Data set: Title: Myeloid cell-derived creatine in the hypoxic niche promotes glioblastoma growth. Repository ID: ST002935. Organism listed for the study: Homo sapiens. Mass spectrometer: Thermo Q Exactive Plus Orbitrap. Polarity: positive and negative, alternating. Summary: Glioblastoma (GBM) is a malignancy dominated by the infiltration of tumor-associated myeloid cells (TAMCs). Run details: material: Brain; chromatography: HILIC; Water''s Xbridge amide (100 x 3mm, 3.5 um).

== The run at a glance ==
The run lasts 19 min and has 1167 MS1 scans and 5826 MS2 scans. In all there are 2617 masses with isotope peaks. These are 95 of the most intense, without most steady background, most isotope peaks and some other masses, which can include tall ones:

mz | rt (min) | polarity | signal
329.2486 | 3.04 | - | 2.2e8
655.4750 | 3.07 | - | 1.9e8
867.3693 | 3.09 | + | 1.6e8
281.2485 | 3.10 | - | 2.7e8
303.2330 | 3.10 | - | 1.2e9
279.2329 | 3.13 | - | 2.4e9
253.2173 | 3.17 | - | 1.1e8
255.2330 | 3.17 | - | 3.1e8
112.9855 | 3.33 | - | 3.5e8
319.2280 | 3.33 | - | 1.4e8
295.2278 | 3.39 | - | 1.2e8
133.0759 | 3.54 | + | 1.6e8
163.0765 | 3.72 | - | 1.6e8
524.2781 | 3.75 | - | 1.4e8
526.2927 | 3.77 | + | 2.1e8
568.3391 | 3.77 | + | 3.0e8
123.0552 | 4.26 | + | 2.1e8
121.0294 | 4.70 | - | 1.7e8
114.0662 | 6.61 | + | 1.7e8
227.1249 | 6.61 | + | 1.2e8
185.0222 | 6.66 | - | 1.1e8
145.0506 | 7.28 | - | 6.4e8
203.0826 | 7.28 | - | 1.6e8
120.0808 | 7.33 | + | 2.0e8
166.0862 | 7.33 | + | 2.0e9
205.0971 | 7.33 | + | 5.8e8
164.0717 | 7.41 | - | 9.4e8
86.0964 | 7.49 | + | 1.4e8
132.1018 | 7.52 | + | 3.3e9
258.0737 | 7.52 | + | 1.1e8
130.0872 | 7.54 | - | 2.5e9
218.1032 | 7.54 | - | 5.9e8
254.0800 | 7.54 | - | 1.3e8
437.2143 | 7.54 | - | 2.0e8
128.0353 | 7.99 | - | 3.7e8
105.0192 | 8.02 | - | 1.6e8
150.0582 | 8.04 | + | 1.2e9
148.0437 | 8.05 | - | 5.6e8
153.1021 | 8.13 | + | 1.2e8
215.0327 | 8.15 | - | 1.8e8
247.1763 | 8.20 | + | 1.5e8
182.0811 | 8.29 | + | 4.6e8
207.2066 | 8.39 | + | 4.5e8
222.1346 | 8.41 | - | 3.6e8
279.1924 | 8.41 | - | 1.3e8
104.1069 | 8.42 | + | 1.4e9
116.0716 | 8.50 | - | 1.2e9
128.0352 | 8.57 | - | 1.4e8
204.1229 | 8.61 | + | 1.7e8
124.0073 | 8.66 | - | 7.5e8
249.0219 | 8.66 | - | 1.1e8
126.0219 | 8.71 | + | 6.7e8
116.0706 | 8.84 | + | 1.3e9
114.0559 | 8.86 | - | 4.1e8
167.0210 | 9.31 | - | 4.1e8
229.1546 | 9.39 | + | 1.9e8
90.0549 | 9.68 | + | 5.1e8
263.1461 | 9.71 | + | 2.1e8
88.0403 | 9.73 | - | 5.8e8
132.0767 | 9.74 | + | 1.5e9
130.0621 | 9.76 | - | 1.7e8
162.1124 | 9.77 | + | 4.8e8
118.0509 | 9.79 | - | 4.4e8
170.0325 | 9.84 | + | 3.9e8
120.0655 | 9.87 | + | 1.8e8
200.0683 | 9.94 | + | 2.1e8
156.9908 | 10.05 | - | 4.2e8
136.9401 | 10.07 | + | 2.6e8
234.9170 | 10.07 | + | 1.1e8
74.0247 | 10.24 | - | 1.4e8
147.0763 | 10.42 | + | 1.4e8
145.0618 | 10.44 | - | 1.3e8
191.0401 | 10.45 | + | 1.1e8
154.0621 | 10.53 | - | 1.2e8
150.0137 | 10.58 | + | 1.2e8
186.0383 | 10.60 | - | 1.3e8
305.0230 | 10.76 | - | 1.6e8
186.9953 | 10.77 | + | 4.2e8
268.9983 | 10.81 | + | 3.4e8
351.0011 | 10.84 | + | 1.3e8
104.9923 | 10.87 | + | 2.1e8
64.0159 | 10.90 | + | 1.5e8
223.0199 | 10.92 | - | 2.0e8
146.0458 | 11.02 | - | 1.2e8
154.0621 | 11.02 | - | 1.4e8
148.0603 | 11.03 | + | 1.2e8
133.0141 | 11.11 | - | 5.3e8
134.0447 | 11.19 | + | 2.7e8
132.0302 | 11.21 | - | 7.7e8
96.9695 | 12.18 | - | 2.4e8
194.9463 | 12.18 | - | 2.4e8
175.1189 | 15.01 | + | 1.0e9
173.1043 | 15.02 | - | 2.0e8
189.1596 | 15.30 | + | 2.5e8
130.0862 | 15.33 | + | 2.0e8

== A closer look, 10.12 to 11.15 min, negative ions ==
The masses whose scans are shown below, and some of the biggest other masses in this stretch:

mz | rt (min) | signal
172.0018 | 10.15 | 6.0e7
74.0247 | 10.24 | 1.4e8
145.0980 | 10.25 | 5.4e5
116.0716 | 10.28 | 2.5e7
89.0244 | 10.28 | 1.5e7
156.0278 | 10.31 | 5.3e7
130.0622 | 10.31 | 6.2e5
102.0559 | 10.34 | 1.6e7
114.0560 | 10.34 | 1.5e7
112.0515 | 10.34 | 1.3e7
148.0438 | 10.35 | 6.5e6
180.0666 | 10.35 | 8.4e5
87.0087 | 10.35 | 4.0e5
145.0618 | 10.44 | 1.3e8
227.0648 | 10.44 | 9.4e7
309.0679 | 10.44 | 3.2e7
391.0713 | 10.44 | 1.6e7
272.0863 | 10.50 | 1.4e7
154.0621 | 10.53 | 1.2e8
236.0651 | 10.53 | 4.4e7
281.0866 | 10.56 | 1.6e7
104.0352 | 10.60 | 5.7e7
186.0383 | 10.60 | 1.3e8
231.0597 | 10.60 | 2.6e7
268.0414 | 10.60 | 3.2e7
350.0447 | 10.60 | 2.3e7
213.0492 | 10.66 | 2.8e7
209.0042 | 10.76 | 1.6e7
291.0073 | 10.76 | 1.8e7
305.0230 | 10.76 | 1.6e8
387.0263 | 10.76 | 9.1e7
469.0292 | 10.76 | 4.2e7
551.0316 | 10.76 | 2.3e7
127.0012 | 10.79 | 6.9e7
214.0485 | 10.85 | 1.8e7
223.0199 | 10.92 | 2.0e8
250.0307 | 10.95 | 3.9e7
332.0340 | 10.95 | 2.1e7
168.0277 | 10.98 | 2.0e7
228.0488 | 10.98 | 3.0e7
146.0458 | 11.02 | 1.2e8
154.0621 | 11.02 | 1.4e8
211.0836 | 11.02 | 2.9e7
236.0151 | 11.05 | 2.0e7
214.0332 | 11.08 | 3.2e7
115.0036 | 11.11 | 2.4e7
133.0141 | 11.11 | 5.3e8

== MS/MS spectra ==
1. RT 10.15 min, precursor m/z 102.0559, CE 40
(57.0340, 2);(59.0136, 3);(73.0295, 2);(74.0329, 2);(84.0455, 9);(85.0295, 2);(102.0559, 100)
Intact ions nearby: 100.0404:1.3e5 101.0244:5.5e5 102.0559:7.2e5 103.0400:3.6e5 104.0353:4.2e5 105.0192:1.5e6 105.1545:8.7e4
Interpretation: Likely formula C4H9NO2 ([M-H]-, ion C4H8NO2-). Estimated probability 0.96.
Peaks: m/z 102.0559 precursor; m/z 85.0295 C4H5O2- (NH3 lost); m/z 84.0455 C4H6NO- (H2O lost); m/z 73.0295 C3H5O2- (CH3N lost); m/z 59.0136 C2H3O2- (C2H5N lost); m/z 57.0340 C3H5O- (CH3NO lost)
Candidates for C4H9NO2 [M-H]-, with the chance of each: 0.11 gamma-Aminobutyric acid, NCCCC(=O)O; 0.03 3-amino-3-hydroxybutan-2-one, CC(=O)C(C)(N)O; 0.86 other

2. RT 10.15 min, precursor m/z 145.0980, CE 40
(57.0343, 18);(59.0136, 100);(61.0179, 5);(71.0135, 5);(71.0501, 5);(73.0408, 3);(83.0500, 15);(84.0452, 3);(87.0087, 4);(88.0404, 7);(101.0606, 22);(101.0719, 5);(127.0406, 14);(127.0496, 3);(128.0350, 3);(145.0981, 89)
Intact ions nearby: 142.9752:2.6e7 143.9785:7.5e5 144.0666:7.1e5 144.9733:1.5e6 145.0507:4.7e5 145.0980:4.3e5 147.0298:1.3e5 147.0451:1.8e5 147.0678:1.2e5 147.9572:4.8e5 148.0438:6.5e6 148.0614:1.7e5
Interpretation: Ion formula C6H13N2O2-; adduct and structure open. Estimated probability 1.00.
Peaks: m/z 145.0981 precursor; m/z 101.0719 C4H9N2O- (C2H4O lost); m/z 101.0606 C5H9O2- (CH4N2 lost); m/z 88.0404 C3H6NO2- (C3H7N lost); m/z 83.0500 C5H7O- (CH6N2O lost); m/z 71.0501 C4H7O- (C2H6N2O lost); m/z 71.0135 C3H3O2- (C3H10N2 lost); m/z 59.0136 C2H3O2- (C4H10N2 lost); m/z 57.0343 C3H5O- (C3H8N2O lost)

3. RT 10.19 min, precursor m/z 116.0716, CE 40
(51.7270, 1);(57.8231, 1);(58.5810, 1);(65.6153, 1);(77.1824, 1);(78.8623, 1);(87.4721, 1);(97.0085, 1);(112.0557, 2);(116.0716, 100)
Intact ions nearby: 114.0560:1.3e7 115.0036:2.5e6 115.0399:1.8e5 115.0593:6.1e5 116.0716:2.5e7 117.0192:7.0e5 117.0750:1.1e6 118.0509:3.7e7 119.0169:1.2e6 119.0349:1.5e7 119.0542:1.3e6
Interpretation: Ion formula C5H10NO2-; adduct and structure open. A better scan would help confirm this.

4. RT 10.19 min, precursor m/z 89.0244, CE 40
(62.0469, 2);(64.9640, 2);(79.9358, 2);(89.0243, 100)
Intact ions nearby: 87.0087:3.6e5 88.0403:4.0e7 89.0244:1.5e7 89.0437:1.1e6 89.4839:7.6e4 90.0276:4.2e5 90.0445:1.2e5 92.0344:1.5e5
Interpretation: Best ion formula, uncertain: C3H5O3-.

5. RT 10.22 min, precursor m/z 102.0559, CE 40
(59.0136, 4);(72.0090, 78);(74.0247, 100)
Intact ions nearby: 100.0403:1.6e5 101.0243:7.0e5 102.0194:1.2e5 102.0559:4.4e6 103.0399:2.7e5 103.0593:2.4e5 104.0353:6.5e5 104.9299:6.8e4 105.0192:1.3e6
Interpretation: Likely formula C4H9NO2 ([M-H]-, ion C4H8NO2-). A better scan would help confirm this. Estimated probability 0.91.
Peaks: m/z 74.0247 C2H4NO2- (C2H4 lost); m/z 72.0090 C2H2NO2- (C2H6 lost)
Candidates for C4H9NO2 [M-H]-, with the chance of each: 0.21 gamma-Aminobutyric acid, NCCCC(=O)O; 0.03 3-amino-3-hydroxybutan-2-one, CC(=O)C(C)(N)O; 0.76 other

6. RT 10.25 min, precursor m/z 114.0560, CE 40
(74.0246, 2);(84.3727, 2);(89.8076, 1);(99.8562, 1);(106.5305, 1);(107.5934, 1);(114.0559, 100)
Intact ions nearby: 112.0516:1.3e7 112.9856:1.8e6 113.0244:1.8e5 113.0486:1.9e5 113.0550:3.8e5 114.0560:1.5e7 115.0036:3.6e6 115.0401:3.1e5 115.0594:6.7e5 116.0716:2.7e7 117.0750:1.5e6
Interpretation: Best ion formula, uncertain: C5H8NO2-. A better scan would help confirm this.

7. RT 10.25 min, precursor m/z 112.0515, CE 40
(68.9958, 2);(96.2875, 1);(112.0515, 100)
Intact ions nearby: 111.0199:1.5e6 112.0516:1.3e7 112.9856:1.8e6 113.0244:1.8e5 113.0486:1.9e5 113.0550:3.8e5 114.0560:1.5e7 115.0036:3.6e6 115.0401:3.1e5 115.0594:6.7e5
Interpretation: Best ion formula, uncertain: C4H6N3O-. A better scan would help confirm this.

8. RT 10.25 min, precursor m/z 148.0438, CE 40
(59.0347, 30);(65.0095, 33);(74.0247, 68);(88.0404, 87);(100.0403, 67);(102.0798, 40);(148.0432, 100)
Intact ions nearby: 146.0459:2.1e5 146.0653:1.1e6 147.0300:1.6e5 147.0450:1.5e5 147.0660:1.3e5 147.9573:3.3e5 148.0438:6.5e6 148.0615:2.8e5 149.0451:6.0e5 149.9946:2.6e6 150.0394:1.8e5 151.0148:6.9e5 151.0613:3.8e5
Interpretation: Likely formula C5H11NO2S ([M-H]-, ion C5H10NO2S-). Estimated probability 0.71.
Peaks: m/z 148.0432 precursor; m/z 100.0403 C4H6NO2- (CH4S lost); m/z 88.0404 C3H6NO2- (C2H4S lost); m/z 74.0247 C2H4NO2- (C3H6S lost)
Candidates for C5H11NO2S [M-H]-, with the chance of each: 0.04 2-(2-sulfanylethylamino)propanoic acid, CC(NCCS)C(=O)O; 0.04 Methionine, CSCCC(N)C(=O)O; 0.03 2-(2-methylsulfanylethylamino)acetic acid, CSCCNCC(=O)O (in silico); 0.89 other

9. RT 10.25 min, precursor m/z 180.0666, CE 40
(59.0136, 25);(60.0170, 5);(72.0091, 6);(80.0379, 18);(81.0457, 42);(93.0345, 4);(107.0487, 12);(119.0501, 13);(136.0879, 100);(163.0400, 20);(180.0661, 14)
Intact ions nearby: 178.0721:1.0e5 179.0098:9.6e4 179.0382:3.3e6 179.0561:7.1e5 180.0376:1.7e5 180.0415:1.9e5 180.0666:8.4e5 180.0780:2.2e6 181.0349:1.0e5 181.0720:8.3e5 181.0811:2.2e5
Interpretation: Small ions: 72.0091 C2H2NO2-, 59.0136 C2H3O2-. No confident formula. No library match. The spectrum may be mixed.

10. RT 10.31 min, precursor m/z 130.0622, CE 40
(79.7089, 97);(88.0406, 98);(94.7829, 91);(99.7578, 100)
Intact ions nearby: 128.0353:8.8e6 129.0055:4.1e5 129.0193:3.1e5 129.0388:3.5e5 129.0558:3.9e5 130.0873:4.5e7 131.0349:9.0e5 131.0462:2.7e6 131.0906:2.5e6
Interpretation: Ion formula C4H8N3O2-; adduct and structure open. A better scan would help confirm this. The spectrum may be mixed.

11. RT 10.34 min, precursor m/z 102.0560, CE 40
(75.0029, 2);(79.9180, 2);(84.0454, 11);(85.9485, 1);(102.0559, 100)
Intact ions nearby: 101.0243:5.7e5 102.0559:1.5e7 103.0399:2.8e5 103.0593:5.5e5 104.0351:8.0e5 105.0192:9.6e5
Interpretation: Ion formula C4H8NO2-; adduct and structure open. Possibly formed in the source. Estimated probability 1.00.
Peaks: m/z 102.0559 precursor; m/z 84.0454 C4H6NO- (H2O lost)

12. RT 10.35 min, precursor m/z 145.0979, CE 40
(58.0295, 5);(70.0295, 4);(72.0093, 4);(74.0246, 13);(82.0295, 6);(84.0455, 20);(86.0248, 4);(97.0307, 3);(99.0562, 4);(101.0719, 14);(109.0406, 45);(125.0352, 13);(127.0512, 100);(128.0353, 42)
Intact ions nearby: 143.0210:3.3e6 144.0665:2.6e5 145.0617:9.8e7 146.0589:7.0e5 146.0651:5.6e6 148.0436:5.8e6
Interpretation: Ion formula C6H13N2O2-; adduct and structure open. Much of the strong signal is not assigned to this ion. The spectrum may be mixed.

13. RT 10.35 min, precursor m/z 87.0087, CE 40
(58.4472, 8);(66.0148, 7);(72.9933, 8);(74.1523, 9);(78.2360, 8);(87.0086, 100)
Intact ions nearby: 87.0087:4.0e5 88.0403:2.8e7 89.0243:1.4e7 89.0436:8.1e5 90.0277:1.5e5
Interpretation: Ion formula C3H3O3-; adduct and structure open. Another ion of the same compound would help confirm this.

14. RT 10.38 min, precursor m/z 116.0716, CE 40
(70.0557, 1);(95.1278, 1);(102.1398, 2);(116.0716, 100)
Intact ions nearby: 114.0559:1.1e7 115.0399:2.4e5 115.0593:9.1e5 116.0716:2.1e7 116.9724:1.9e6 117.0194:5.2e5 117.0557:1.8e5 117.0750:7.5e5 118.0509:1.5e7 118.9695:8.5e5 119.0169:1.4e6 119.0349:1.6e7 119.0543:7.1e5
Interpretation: Best ion formula, uncertain: C5H10NO2-.

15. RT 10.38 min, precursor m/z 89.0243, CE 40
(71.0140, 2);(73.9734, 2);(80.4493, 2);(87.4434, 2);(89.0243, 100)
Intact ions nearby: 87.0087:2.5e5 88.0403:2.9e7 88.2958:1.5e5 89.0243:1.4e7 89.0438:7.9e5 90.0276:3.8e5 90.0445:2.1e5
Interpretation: Best ion formula, uncertain: C3H5O3-. A better scan would help confirm this.

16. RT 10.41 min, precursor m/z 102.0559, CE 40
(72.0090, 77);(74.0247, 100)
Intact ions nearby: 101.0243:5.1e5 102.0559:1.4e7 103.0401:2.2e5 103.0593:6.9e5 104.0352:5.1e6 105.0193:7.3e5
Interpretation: Likely formula C4H9NO2 ([M-H]-, ion C4H8NO2-). A better scan would help confirm this. Estimated probability 0.90.
Peaks: m/z 74.0247 C2H4NO2- (C2H4 lost); m/z 72.0090 C2H2NO2- (C2H6 lost)
Candidates for C4H9NO2 [M-H]-, with the chance of each: 0.10 gamma-Aminobutyric acid, NCCCC(=O)O; 0.90 other

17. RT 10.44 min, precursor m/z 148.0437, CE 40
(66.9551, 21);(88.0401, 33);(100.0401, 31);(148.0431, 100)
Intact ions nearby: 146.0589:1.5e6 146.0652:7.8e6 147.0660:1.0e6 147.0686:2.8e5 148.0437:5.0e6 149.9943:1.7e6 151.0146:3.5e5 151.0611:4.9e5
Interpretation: Likely formula C5H11NO2S ([M-H]-, ion C5H10NO2S-). Estimated probability 0.92.
Peaks: m/z 148.0431 precursor; m/z 100.0401 C4H6NO2- (CH4S lost); m/z 88.0401 C3H6NO2- (C2H4S lost)
Candidates for C5H11NO2S [M-H]-, with the chance of each: 0.30 Methionine, CSCCC(N)C(=O)O; 0.70 other

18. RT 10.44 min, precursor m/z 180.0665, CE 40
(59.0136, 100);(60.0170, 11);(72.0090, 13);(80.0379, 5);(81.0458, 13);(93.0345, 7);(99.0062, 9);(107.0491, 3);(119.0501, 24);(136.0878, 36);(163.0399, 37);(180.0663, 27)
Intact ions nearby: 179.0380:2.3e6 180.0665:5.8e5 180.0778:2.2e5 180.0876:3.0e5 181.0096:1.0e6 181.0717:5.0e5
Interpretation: Neutral losses: NH3 to 163.0399. Small ions: 93.0345 C6H5O-, 72.0090 C2H2NO2-, 59.0136 C2H3O2-. No confident formula. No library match.

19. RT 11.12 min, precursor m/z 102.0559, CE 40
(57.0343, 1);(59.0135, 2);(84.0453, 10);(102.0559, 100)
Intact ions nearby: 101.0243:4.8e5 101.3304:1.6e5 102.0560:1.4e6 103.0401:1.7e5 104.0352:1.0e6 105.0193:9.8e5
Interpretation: Likely formula C4H9NO2 ([M-H]-, ion C4H8NO2-). Estimated probability 0.97.
Peaks: m/z 102.0559 precursor; m/z 84.0453 C4H6NO- (H2O lost); m/z 59.0135 C2H3O2- (C2H5N lost); m/z 57.0343 C3H5O- (CH3NO lost)
Candidates for C4H9NO2 [M-H]-, with the chance of each: 0.12 gamma-Aminobutyric acid, NCCCC(=O)O; 0.03 3-amino-3-hydroxybutan-2-one, CC(=O)C(C)(N)O; 0.85 other

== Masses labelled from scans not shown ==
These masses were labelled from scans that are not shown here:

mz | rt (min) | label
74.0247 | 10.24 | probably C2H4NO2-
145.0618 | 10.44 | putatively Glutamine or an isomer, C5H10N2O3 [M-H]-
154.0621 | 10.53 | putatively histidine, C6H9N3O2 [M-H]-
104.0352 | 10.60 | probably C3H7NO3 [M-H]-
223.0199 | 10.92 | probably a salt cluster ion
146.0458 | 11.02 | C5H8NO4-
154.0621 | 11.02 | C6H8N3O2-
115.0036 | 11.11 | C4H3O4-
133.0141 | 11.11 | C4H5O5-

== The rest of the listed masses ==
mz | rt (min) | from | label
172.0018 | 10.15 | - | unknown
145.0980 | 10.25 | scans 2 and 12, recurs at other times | C6H13N2O2- (perhaps background, or a peak's tail)
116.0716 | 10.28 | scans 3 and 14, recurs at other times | probably C5H10NO2- (perhaps background, or a peak's tail)
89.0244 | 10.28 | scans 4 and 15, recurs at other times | tentatively C3H5O3- (perhaps background, or a peak's tail)
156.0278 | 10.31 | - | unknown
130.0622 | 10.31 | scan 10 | probably C4H8N3O2- (the spectrum may be mixed)
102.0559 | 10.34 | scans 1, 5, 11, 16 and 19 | probably C4H9NO2 [M-H]-
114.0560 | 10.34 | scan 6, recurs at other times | tentatively C5H8NO2- (perhaps background, or a peak's tail)
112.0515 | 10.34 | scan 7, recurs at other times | tentatively C4H6N3O- (perhaps background, or a peak's tail)
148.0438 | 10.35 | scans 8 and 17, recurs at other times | probably C5H11NO2S [M-H]- (perhaps background, or a peak's tail)
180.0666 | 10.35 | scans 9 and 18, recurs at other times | unknown (perhaps background, or a peak's tail)
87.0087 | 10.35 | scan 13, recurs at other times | probably C3H3O3- (perhaps background, or a peak's tail)
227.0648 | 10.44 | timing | probably [M-H+CH3COONa]- of the molecule that gives 145.0618 (putatively Glutamine or an isomer)
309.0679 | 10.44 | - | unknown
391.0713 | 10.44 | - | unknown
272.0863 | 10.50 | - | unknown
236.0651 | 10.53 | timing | probably [M-H+CH3COONa]- of the molecule that gives 154.0621 (putatively histidine)
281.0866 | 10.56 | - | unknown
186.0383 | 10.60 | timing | probably [M-H+CH3COONa]- of the molecule that gives 104.0352 (C3H7NO3)
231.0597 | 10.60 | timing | probably [2M+Na-2H]- of the molecule that gives 104.0352 (C3H7NO3)
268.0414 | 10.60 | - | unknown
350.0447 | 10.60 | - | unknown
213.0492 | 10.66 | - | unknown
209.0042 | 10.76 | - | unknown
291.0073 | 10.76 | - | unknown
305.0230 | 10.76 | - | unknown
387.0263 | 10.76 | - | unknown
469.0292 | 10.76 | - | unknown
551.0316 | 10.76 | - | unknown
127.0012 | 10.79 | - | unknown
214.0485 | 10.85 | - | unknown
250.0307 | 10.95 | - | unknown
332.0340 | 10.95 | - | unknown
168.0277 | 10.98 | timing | probably [M+Na-2H]- of the molecule that gives 146.0458 (C5H9NO4)
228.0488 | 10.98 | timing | probably [M-H+CH3COONa]- of the molecule that gives 146.0458 (C5H9NO4)
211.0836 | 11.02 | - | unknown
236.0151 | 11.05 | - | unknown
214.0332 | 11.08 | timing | probably [M-H+HCOONa]- of the molecule that gives 146.0458 (C5H9NO4)

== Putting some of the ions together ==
- At 10.44 min, 2 masses probably come from one molecule, putatively Glutamine or an isomer (C5H10N2O3): 145.0618 [M-H]- and 227.0648 [M-H+CH3COONa]-.
- At 10.53 min, 2 masses probably come from one molecule, putatively histidine (C6H9N3O2): 154.0621 [M-H]- and 236.0651 [M-H+CH3COONa]-.
- At 10.60 min, 3 masses probably come from one molecule, C3H7NO3: 104.0352 [M-H]-, 186.0383 [M-H+CH3COONa]- and 231.0597 [2M+Na-2H]-.
- At 11.02 min, 4 masses probably come from one molecule, C5H9NO4: 146.0458 [M-H]-, 168.0277 [M+Na-2H]-, 214.0332 [M-H+HCOONa]- and 228.0488 [M-H+CH3COONa]-.